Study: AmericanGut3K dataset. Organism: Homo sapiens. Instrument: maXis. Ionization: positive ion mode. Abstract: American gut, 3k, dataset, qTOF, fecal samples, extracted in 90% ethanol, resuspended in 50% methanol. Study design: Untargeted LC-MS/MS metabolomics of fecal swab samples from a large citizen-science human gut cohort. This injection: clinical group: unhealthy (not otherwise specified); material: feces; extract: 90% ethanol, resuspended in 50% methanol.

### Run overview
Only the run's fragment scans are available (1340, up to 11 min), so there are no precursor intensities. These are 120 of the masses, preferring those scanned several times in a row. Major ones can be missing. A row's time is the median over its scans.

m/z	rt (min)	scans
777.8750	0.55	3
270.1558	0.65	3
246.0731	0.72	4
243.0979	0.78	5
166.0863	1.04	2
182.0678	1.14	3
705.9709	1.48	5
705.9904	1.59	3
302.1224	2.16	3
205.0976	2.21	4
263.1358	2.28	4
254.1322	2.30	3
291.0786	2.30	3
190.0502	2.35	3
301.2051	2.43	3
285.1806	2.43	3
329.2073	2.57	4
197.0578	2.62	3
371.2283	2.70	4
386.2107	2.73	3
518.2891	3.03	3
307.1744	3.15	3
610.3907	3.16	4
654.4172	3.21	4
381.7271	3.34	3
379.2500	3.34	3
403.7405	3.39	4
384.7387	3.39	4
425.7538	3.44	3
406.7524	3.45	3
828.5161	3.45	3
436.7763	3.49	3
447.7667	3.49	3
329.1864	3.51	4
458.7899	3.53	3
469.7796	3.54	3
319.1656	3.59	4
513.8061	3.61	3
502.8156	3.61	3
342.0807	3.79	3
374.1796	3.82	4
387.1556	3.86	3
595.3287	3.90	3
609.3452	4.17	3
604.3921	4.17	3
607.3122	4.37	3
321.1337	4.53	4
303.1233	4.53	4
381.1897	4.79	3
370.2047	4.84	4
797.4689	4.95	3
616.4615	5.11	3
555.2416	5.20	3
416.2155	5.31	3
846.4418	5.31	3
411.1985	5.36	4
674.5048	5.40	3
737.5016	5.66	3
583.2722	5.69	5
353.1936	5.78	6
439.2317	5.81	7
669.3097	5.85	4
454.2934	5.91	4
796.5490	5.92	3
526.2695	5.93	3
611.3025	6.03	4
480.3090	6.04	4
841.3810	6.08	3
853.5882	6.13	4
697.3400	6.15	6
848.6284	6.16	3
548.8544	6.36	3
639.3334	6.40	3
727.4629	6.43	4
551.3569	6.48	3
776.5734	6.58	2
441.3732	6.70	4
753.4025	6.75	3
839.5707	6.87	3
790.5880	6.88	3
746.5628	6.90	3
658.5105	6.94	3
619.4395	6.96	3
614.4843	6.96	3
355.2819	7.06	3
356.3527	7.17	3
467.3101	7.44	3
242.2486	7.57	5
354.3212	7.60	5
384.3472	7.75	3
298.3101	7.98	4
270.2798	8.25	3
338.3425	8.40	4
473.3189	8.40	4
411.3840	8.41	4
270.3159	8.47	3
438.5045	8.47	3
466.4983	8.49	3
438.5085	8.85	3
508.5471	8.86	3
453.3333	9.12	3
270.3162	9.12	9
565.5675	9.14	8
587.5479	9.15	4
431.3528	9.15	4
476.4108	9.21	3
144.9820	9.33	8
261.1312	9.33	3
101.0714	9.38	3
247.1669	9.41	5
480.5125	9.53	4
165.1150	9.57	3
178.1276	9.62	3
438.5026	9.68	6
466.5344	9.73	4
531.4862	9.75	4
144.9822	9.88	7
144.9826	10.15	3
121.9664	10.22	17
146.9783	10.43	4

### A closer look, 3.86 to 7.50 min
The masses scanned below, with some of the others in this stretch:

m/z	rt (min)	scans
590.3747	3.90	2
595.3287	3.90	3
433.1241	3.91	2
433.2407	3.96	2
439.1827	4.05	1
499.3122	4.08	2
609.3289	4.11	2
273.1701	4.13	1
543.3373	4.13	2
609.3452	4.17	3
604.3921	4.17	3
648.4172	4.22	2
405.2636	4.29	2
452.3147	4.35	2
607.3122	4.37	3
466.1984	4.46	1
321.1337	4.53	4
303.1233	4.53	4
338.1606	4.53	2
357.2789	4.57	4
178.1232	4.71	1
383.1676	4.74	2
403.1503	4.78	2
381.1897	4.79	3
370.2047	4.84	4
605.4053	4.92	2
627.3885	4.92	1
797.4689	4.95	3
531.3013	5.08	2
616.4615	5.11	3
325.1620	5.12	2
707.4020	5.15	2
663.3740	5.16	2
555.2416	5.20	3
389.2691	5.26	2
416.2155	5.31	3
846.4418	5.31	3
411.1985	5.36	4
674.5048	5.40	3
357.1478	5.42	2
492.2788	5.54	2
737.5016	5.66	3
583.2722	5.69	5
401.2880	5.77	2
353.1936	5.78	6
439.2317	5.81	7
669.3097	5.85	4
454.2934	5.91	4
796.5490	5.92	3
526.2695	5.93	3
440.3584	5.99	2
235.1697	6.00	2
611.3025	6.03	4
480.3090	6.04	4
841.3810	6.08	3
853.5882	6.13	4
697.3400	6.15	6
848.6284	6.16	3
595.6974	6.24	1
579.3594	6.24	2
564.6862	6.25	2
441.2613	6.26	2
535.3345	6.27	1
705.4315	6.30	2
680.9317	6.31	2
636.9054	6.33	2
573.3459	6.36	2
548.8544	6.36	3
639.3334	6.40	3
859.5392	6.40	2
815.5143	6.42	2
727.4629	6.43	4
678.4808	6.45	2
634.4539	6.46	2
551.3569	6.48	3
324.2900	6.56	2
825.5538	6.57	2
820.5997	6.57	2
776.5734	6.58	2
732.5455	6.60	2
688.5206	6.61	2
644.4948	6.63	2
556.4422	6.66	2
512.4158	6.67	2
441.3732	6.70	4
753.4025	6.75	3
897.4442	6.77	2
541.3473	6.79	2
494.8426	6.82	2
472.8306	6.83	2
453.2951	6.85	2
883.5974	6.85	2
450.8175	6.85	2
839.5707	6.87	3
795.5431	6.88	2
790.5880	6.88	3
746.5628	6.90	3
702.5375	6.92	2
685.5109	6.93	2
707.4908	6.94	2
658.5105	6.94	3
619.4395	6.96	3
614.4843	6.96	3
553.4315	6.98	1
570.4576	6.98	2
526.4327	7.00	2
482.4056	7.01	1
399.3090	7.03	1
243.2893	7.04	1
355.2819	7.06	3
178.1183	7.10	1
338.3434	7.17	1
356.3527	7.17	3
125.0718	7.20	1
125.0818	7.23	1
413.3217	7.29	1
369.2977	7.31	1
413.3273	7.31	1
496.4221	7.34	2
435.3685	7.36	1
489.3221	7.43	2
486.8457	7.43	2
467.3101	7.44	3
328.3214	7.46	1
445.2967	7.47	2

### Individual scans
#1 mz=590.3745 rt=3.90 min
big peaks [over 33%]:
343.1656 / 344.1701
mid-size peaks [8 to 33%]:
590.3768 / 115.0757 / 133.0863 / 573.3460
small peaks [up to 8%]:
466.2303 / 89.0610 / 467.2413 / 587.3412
By mass alone: 133.0863 C6H13O3+, 115.0757 C6H11O2+.

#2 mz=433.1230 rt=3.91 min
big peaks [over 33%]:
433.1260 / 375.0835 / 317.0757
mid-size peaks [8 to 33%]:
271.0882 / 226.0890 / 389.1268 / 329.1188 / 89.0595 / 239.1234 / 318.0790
By mass alone: 89.0595 C4H9O2+. Possible markers: 89.0595 (polyethylene glycol unit).

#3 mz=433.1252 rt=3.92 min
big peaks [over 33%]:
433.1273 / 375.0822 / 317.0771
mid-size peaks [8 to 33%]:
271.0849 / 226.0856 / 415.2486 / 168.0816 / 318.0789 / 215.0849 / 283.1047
No annotation.

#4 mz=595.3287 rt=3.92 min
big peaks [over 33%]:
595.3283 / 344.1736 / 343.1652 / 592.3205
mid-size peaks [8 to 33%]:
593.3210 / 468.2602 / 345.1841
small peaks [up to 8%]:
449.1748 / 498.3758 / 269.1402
No annotation.

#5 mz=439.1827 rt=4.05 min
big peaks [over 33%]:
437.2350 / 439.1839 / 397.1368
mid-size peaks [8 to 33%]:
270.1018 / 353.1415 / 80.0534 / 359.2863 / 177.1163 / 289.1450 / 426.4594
Tentative composition C25H25F2N2O3+.

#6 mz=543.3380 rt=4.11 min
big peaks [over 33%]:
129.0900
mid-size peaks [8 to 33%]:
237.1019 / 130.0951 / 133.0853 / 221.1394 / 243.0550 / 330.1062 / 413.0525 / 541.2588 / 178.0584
Tentative composition C25H51O12+.

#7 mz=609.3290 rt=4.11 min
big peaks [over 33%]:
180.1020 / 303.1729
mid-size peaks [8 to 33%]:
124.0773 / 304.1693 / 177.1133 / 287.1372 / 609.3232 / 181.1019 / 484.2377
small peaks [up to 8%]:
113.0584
Likely formula C33H44N4O7 ([M+H]+, ion C33H45N4O7+). Estimated probability 0.86. Class: Tetrapyrroles and derivatives. This scan alone may not settle the call.
Peak formulas, by exact mass: 609.3232 C33H45N4O7+ precursor; 304.1693 C21H22NO+; 303.1729 C22H23O+; 287.1372 C16H19N2O3+; 181.1019 C14H13+; 180.1020 C10H14NO2+

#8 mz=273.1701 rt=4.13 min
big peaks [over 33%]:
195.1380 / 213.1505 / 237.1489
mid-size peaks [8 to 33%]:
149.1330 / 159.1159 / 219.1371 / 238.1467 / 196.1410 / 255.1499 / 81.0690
Tentative composition C14H25O5+. Estimated probability 0.60.
Peak formulas, by exact mass: 237.1489 C14H21O3+ (loss of 2 H2O); 219.1371 C14H19O2+ (loss of 3 H2O); 195.1380 C12H19O2+ (loss of C2H6O3); 159.1159 C12H15+; 149.1330 C11H17+; 81.0690 C6H9+

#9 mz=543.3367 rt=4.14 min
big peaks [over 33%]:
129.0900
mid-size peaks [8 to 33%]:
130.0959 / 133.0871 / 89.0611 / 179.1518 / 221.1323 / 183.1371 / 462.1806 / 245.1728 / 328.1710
Tentative composition C25H51O12+.

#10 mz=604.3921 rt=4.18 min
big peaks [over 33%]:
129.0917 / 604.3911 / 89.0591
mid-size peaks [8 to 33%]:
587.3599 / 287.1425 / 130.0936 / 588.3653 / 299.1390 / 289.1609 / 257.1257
By mass alone: 129.0917 C7H13O2+, 89.0591 C4H9O2+. Possible markers: 89.0591 (polyethylene glycol unit).

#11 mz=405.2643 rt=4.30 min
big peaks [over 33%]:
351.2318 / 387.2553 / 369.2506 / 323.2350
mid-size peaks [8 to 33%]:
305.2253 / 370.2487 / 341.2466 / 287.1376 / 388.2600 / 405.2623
Likely formula C24H36O5 ([M+H]+, ion C24H37O5+).

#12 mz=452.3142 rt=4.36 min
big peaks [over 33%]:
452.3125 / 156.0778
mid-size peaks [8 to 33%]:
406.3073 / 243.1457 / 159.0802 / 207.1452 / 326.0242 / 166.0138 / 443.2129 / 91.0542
Tentative composition C24H42N3O5+. This scan alone may not settle the call.

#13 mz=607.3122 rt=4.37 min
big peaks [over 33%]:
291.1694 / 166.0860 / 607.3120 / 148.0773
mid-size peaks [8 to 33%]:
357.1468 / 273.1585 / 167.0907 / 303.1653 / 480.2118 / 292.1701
Tentative composition C33H43N4O7+. Estimated probability 0.88. Class: Tetrapyrroles and derivatives.
Peak formulas, by exact mass: 607.3120 C33H43N4O7+ precursor; 480.2118 C26H30N3O6+; 357.1468 C24H21O3+; 303.1653 C12H23N4O5+; 291.1694 C16H23N2O3+; 273.1585 C16H21N2O2+; 166.0860 C9H12NO2+

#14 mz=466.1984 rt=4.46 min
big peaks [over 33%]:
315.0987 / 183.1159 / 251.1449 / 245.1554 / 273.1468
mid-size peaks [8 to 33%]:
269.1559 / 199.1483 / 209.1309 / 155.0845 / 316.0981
By mass alone: 155.0845 C12H11+.

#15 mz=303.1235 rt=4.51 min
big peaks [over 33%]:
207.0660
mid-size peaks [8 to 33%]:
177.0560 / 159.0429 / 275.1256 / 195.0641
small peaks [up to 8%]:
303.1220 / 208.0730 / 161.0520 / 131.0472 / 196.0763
Tentatively mycophenolic acid, COc1c(C)c2c(c(O)c1CC=C(C)CCC(=O)O)C(=O)OC2 (C17H20O6, [M+H-H2O]+). This scan alone may not settle the call. Estimated probability 0.56.
Structure candidates for C17H20O6 [M+H-H2O]+, most likely first: mycophenolic acid, COc1c(C)c2c(c(O)c1CC=C(C)CCC(=O)O)C(=O)OC2: 56%; COc1c(C)c2c(c(O)c1CCC1(C)CCC(=O)O1)C(=O)OC2: 3%; COc1c(C)c2c(c(O)c1CC=CCCCC(=O)O)C(=O)OC2: 3%; COc1c(C)c2c(c(O)c1CC=CCC(C)C(=O)O)C(=O)OC2: 3%; COc1c(C)c2c(c(O)c1CC=C(C)CCC(=O)O)C(=O)CO2: 3%; other: 32%
Peak formulas, by exact mass: 303.1220 C17H19O5+ precursor; 275.1256 C16H19O4+ (loss of CO); 207.0660 C11H11O4+ (loss of C6H8O); 195.0641 C10H11O4+; 159.0429 C10H7O2+

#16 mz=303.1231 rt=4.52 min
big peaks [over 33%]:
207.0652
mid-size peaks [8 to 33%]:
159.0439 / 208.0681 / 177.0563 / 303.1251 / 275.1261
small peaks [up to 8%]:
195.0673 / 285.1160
Tentatively mycophenolic acid, COc1c(C)c2c(c(O)c1CC=C(C)CCC(=O)O)C(=O)OC2 (C17H20O6, [M+H-H2O]+). This scan alone may not settle the call. Estimated probability 0.53.
Structure candidates for C17H20O6 [M+H-H2O]+, most likely first: mycophenolic acid, COc1c(C)c2c(c(O)c1CC=C(C)CCC(=O)O)C(=O)OC2: 53%; other: 47%
Peak formulas, by exact mass: 303.1251 C17H19O5+ precursor; 275.1261 C16H19O4+ (loss of CO); 207.0652 C11H11O4+ (loss of C6H8O); 159.0439 C10H7O2+

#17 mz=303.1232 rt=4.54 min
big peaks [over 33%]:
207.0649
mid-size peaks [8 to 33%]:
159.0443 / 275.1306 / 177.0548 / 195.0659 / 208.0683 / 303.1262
Tentatively mycophenolic acid, COc1c(C)c2c(c(O)c1CC=C(C)CCC(=O)O)C(=O)OC2 (C17H20O6, [M+H-H2O]+). Estimated probability 0.57. Class: Isocoumarans.
Structure candidates for C17H20O6 [M+H-H2O]+, most likely first: mycophenolic acid, COc1c(C)c2c(c(O)c1CC=C(C)CCC(=O)O)C(=O)OC2: 57%; COc1c(C)c2c(c(O)c1CC=C(C)CCC(=O)O)CC(=O)O2: 3%; other: 40%
Peak formulas, by exact mass: 207.0649 C11H11O4+ (loss of C6H8O); 195.0659 C10H11O4+; 177.0548 C10H9O3+; 159.0443 C10H7O2+

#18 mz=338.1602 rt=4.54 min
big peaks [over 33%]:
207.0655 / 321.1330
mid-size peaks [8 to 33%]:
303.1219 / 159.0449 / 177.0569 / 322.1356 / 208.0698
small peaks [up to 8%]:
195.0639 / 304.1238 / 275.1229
Elutes with scan 15, and together they fit one molecule, C17H20O6, as [M+H-H2O]+ there and [M+NH4]+ here. Level 3: C17H20O6 | [M+NH4]+ | mycophenolic acid or isomer | COc1c(C)c2c(c(O)c1CC=C(C)CCC(=O)O)C(=O)OC2. Belongs to Organoheterocyclic compounds / Isocoumarans.
Peak formulas, by exact mass: 321.1330 C17H21O6+ (loss of NH3); 303.1219 C17H19O5+ (loss of H2O + NH3); 207.0655 C11H11O4+; 195.0639 C10H11O4+; 177.0569 C13H7N+•

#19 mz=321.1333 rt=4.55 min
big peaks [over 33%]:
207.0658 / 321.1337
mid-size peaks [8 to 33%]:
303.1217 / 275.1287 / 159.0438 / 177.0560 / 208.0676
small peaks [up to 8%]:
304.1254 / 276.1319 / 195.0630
Comes out with scan 15, and the two masses fit one molecule, C17H20O6, as [M+H-H2O]+ there and [M+H]+ here. C17H20O6, seen as [M+H]+. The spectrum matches mycophenolic acid, COc1c(C)c2c(c(O)c1CC=C(C)CCC(=O)O)C(=O)OC2 (MSI level 2). (Organoheterocyclic compounds > Isocoumarans).
Peak formulas, by exact mass: 321.1337 C17H21O6+ precursor; 303.1217 C17H19O5+ (loss of H2O); 275.1287 C16H19O4+ (loss of CH2O2); 207.0658 C11H11O4+ (piece *Cc1c(O)c2c(c(C)c1OC)COC2=O); 159.0438 C10H7O2+

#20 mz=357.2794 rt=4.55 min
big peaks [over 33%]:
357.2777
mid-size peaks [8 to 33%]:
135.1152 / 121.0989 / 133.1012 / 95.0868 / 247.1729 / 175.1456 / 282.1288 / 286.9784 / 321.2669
Tentative composition C24H37O2+.

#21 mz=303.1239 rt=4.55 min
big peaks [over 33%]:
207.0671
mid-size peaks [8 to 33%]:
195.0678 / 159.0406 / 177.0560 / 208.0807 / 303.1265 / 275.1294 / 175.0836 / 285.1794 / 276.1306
Comes out with scan 19, and together they fit one molecule, C17H20O6, as [M+H]+ there and [M+H-H2O]+ here. So this ion is probably C17H19O5+.

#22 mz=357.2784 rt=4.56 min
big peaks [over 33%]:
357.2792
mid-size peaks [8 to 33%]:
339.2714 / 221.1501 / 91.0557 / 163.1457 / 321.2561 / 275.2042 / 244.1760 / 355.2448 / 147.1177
Tentative composition C24H37O2+.

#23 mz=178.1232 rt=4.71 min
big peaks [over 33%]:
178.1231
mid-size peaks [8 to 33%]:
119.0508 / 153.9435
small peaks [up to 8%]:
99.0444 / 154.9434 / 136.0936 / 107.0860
Ion formula C11H16NO+; adduct and structure open. This scan alone may not settle the call.

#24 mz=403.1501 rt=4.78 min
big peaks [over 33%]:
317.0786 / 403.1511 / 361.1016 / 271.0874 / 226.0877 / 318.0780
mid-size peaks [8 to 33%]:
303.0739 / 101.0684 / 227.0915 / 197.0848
Ion formula C20H23N2O7+; adduct and structure open.

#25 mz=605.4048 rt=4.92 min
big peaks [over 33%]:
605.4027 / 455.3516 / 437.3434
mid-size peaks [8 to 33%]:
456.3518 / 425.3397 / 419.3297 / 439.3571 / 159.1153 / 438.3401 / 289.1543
Ion formula C35H57O8+; adduct and structure open. This scan alone may not settle the call.

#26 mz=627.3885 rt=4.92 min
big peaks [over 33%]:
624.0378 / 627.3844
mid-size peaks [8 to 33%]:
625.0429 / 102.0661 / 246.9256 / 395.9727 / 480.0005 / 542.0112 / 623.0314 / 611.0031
Ion formula C35H56NaO8+; adduct and structure open. This ion alone may not settle the call. Some main peaks are unassigned, so the spectrum may be mixed.

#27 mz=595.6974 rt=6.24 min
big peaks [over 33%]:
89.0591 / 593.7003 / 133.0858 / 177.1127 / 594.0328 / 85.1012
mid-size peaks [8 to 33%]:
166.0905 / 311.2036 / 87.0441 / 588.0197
By mass alone: 89.0591 C4H9O2+, 87.0441 C4H7O2+, 85.1012 C6H13+. Possible markers: 89.0591 (polyethylene glycol unit).

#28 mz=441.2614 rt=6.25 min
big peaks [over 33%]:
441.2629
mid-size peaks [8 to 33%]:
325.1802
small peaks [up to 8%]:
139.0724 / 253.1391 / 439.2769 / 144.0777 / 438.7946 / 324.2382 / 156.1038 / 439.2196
Tentative composition C25H38NaO5+.

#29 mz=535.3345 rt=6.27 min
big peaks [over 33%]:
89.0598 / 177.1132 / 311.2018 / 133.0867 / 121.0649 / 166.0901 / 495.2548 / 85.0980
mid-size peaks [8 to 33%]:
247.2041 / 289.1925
By mass alone: 133.0867 C6H13O3+, 121.0649 C8H9O+, 89.0598 C4H9O2+. Possible markers: 133.0867 (polyethylene glycol unit), 89.0598 (polyethylene glycol unit).

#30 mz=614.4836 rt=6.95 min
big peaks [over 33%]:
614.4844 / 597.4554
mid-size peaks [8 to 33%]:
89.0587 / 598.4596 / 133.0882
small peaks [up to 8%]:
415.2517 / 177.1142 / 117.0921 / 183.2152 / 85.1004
Ion formula C31H68NO10+; adduct and structure open. Estimated probability 0.98.
Peak formulas, by exact mass: 614.4844 C31H68NO10+ precursor; 597.4554 C31H65O10+ (loss of NH3); 415.2517 C18H39O10+; 177.1142 C11H15NO+•; 89.0587 C4H9O2+; 85.1004 C6H13+

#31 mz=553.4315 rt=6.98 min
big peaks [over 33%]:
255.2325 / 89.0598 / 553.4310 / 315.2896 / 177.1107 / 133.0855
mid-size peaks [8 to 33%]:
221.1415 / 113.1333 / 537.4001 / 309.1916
Likely formula C29H60O9 ([M+H]+, ion C29H61O9+). Estimated probability 0.87.
Structure candidates for C29H60O9 [M+H]+, most likely first: CCCCCCCCCCCCCOCCOCCOCCOCCOCCOCCOCCOCCO: 23%; other: 77%
Peak formulas, by exact mass: 553.4310 C29H61O9+ precursor; 537.4001 C28H57O9+ (loss of CH4); 315.2896 C19H39O3+; 309.1916 C14H29O7+; 255.2325 C16H31O2+; 177.1107 C8H17O4+; 133.0855 C6H13O3+; 113.1333 C8H17+; 89.0598 C4H9O2+

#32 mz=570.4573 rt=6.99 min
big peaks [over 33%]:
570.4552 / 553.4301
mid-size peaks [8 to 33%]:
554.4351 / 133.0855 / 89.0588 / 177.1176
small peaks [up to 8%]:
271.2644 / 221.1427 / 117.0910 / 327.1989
Elutes with scan 31, and together they fit one molecule, C29H60O9, as [M+H]+ there and [M+NH4]+ here. That would make the ion C29H64NO9+.
Structure candidates for C29H60O9 [M+NH4]+, most likely first: CCCCCCCCCCCCCOCCOCCOCCOCCOCCOCCOCCOCCO: 10%; CC(C)CCCCCCCCCCOCCOCCOCCOCCOCCOCCOCCOCCO: 3%; other: 87%
Peak formulas, by exact mass: 570.4552 C29H64NO9+ precursor; 553.4301 C29H61O9+ (loss of NH3); 327.1989 C14H31O8+; 133.0855 C6H13O3+; 117.0910 C6H13O2+; 89.0588 C4H9O2+

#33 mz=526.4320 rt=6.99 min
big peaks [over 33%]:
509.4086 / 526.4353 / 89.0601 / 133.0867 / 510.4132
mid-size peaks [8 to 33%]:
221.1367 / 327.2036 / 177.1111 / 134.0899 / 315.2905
By mass alone: 133.0867 C6H13O3+, 89.0601 C4H9O2+. Possible markers: 133.0867 (polyethylene glycol unit), 89.0601 (polyethylene glycol unit).

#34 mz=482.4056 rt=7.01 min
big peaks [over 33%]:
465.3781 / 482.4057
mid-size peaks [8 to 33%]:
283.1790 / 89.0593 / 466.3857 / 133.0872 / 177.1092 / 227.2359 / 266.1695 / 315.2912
Likely formula C25H52O7 ([M+NH4]+, ion C25H56NO7+). Estimated probability 0.82. Class: Organooxygen compounds. This scan alone may not settle the call.
Structure candidates for C25H52O7 [M+NH4]+, most likely first: CCCCCCCCCCCCCOCCOCCOCCOCCOCCOCCO: 27%; CC(C)CCCCCCCCCCOCCOCCOCCOCCOCCOCCO: 12%; other: 61%
Peak formulas, by exact mass: 482.4057 C25H56NO7+ precursor; 465.3781 C25H53O7+ (loss of NH3); 227.2359 C15H31O+

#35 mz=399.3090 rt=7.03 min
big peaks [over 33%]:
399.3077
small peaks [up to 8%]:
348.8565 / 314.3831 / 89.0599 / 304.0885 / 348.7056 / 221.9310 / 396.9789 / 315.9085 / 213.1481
Tentative composition C21H44NaO5+. This ion alone may not settle the call.

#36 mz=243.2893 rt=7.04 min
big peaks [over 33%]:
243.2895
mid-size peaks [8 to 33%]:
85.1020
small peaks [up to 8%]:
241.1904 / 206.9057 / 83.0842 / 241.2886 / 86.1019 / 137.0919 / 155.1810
Tentative composition C16H36N+. What was isolated is the M+1 isotope of that ion.

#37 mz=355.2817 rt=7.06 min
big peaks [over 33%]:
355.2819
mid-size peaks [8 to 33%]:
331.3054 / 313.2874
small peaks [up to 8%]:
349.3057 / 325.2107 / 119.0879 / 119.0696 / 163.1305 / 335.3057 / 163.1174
By mass alone: 119.0696 C5H11O3+.

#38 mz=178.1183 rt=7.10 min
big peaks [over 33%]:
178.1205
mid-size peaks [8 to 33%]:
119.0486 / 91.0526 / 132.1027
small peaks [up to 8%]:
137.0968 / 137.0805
By mass alone: 132.1027 C6H14NO2+.

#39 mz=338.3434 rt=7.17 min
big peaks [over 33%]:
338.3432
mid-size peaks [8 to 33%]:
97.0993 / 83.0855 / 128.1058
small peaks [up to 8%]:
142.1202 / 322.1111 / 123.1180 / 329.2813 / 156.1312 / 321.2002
Ion formula C22H44NO+; adduct and structure open. This scan alone may not settle the call.

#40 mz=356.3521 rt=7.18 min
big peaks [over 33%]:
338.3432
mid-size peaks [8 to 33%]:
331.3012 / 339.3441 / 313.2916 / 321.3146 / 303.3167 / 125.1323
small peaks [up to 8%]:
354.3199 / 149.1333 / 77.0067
Likely formula C22H45NO2 ([M+H]+, ion C22H46NO2+). Estimated probability 0.83.
Peak formulas, by exact mass: 338.3432 C22H44NO+ (loss of H2O); 321.3146 C22H41O+ (loss of H2O + NH3); 125.1323 C9H17+

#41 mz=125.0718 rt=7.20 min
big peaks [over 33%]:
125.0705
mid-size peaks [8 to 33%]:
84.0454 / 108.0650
Tentative composition C6H9N2O+. This scan alone may not settle the call.

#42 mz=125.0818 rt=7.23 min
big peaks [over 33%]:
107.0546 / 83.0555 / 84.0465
Tentative composition C5H9N4+. This scan alone may not settle the call.

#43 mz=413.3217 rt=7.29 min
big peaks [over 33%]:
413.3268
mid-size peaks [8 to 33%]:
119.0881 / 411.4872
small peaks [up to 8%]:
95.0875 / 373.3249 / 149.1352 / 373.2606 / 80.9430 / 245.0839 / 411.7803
Unknown.

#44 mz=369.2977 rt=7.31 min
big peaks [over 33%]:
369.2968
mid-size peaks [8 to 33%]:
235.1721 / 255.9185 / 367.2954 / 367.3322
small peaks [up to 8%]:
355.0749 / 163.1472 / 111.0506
Tentative composition C22H41O4+. This scan alone may not settle the call.

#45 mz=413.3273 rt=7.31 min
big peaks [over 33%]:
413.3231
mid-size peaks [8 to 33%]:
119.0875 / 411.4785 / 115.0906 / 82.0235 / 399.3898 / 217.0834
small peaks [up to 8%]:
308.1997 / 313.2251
Tentative composition C24H45O5+. This scan alone may not settle the call.

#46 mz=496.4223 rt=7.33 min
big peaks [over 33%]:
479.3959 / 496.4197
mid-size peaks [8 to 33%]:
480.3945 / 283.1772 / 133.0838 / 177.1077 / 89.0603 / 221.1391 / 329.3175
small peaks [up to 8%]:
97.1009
Tentative composition C26H58NO7+. This scan alone may not settle the call. Estimated probability 0.74.
Structure candidates for C26H54O7 [M+NH4]+, most likely first: 3,6,9,12,15,18-Hexaoxadotriacontan-1-ol, CCCCCCCCCCCCCCOCCOCCOCCOCCOCCOCCO: 24%; other: 76%
Peak formulas, by exact mass: 496.4197 C26H58NO7+ precursor; 479.3959 C26H55O7+ (loss of NH3); 97.1009 C7H13+

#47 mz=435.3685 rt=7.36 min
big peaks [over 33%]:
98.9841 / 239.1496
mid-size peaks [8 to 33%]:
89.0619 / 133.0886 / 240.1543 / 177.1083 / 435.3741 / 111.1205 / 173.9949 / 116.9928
Ion formula C24H51O6+; adduct and structure open. This scan alone may not settle the call. Some main peaks are unassigned, so the spectrum may be mixed.

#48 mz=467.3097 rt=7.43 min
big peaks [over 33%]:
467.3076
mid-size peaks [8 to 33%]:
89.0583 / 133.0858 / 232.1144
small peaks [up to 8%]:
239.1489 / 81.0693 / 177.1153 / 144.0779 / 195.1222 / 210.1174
By mass alone: 81.0693 C6H9+.

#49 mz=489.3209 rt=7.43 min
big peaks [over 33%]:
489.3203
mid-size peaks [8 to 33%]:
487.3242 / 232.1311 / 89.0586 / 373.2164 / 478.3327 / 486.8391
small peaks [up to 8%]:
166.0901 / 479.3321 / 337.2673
Tentative composition C27H46NaO6+. This ion alone may not settle the call.

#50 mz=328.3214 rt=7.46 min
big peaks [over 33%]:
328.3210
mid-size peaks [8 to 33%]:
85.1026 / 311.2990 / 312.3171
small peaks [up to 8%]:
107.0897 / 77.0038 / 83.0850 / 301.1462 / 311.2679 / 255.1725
Ion formula C20H42NO2+; adduct and structure open.

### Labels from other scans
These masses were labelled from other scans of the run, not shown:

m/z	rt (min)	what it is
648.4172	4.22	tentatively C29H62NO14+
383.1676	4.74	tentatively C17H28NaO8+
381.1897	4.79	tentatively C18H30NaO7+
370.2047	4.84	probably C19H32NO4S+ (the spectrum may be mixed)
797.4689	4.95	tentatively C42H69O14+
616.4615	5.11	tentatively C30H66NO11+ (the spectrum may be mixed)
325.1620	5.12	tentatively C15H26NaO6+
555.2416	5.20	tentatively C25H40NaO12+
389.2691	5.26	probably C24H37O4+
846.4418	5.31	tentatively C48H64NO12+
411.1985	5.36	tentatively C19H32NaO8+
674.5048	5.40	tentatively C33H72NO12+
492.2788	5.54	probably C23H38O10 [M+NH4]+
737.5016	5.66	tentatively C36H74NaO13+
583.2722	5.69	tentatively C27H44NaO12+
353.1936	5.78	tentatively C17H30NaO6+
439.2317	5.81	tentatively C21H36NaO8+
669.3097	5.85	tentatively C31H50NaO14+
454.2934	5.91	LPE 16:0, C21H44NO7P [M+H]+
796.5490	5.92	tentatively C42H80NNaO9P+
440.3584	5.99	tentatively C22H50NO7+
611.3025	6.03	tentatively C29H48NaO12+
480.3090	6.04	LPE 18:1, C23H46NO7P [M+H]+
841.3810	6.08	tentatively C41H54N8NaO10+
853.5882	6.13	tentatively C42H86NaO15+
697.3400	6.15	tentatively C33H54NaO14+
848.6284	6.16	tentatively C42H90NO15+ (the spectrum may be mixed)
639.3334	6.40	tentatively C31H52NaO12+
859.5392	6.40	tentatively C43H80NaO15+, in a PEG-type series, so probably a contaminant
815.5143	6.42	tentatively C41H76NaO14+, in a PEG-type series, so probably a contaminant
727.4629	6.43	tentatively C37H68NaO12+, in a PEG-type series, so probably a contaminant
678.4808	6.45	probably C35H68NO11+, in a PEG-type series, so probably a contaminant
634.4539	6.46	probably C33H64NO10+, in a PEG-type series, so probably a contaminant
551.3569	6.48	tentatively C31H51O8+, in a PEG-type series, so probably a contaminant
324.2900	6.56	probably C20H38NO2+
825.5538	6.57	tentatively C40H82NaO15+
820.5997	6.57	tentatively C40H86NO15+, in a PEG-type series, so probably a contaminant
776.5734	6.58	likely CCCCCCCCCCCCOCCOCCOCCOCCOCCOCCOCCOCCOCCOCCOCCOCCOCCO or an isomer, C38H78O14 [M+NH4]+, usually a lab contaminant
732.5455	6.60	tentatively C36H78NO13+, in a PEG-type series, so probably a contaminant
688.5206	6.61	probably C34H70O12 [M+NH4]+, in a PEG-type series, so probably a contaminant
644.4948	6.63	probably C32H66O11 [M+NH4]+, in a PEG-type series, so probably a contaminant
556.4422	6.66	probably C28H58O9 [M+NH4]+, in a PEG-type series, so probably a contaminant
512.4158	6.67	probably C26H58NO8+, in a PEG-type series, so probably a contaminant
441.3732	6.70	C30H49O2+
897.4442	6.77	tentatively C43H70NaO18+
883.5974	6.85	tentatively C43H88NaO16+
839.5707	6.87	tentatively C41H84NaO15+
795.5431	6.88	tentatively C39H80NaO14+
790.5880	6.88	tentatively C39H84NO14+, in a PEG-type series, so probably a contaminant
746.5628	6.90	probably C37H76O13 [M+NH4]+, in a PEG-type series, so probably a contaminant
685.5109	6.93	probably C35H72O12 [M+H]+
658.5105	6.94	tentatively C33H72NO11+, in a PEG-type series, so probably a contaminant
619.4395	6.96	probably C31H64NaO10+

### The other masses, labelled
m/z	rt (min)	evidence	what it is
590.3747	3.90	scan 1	unlabelled
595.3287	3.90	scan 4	unlabelled
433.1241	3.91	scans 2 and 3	unlabelled
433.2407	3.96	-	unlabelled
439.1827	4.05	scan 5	tentatively C25H25F2N2O3+
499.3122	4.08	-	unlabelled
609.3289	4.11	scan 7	probably C33H44N4O7 [M+H]+
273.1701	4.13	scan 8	tentatively C14H25O5+
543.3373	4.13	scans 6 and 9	tentatively C25H51O12+
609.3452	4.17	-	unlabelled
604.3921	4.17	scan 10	unlabelled
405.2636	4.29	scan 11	probably C24H36O5 [M+H]+
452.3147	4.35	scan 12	tentatively C24H42N3O5+
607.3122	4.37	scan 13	tentatively C33H43N4O7+
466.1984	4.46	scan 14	unlabelled
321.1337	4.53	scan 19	putatively mycophenolic acid, C17H20O6 [M+H]+
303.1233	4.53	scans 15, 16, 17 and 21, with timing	probably [M+H-H2O]+ of the molecule that gives 321.1337 (putatively mycophenolic acid)
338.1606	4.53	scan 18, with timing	probably [M+NH4]+ of the molecule that gives 321.1337 (putatively mycophenolic acid)
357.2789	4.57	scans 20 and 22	tentatively C24H37O2+
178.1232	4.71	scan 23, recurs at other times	probably C11H16NO+ (perhaps background, or a peak's tail)
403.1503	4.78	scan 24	probably C20H23N2O7+
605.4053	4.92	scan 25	probably C35H57O8+
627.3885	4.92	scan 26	probably C35H56NaO8+ (the spectrum may be mixed)
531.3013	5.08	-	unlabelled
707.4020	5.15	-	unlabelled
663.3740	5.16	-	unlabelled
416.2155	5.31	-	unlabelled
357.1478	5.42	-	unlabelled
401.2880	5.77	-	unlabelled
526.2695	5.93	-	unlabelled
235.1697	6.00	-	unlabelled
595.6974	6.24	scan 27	unlabelled
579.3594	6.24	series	likely a PEG-type polymer or detergent, in a series with steps of C2H4O
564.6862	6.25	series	likely a PEG-type polymer or detergent, in a series with steps of C2H4O
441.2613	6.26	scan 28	tentatively C25H38NaO5+
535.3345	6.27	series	likely a PEG-type polymer or detergent, in a series with steps of C2H4O
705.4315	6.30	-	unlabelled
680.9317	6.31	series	likely a PEG-type polymer or detergent, in a series with steps of C2H4O
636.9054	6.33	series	likely a PEG-type polymer or detergent, in a series with steps of C2H4O
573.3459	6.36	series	likely a PEG-type polymer or detergent, in a series with steps of C2H4O
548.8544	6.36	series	likely a PEG-type polymer or detergent, in a series with steps of C2H4O
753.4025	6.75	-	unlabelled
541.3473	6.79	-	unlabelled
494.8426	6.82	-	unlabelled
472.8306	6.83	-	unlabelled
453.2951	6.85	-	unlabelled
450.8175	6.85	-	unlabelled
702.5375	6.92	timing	probably [M+NH4]+ of the molecule that gives 685.5109 (C35H72O12)
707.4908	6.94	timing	probably [M+Na]+ of the molecule that gives 685.5109 (C35H72O12)
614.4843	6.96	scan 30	C31H68NO10+, in a PEG-type series, so probably a contaminant
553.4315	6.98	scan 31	probably C29H60O9 [M+H]+
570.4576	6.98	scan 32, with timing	probably [M+NH4]+ of the molecule that gives 553.4315 (C29H60O9)
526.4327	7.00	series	likely a PEG-type polymer or detergent, in a series with steps of C2H4O
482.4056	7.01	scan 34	probably C25H52O7 [M+NH4]+, in a PEG-type series, so probably a contaminant
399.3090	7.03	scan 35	tentatively C21H44NaO5+
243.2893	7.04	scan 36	perhaps an isotope peak of C16H36N+
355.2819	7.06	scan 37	unlabelled
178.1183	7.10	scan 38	unlabelled
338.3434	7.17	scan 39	probably C22H44NO+
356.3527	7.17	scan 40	probably C22H45NO2 [M+H]+
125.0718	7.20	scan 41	tentatively C6H9N2O+
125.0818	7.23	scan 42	tentatively C5H9N4+
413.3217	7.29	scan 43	unlabelled
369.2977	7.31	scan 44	tentatively C22H41O4+
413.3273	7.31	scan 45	tentatively C24H45O5+
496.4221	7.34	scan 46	tentatively C26H58NO7+
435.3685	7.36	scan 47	probably C24H51O6+ (the spectrum may be mixed)
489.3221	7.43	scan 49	tentatively C27H46NaO6+
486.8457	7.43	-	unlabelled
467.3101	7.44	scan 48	unlabelled
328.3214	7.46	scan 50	probably C20H42NO2+
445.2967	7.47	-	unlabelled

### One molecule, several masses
- At 4.53 min, 3 masses probably come from one molecule, putatively mycophenolic acid (C17H20O6): 321.1337 [M+H]+, 338.1606 [M+NH4]+ and 303.1233 [M+H-H2O]+.
- At 6.93 min, 3 masses probably come from one molecule, C35H72O12: 685.5109 [M+H]+, 707.4908 [M+Na]+ and 702.5375 [M+NH4]+.
- At 6.98 min, 2 masses probably come from one molecule, C29H60O9: 553.4315 [M+H]+ and 570.4576 [M+NH4]+.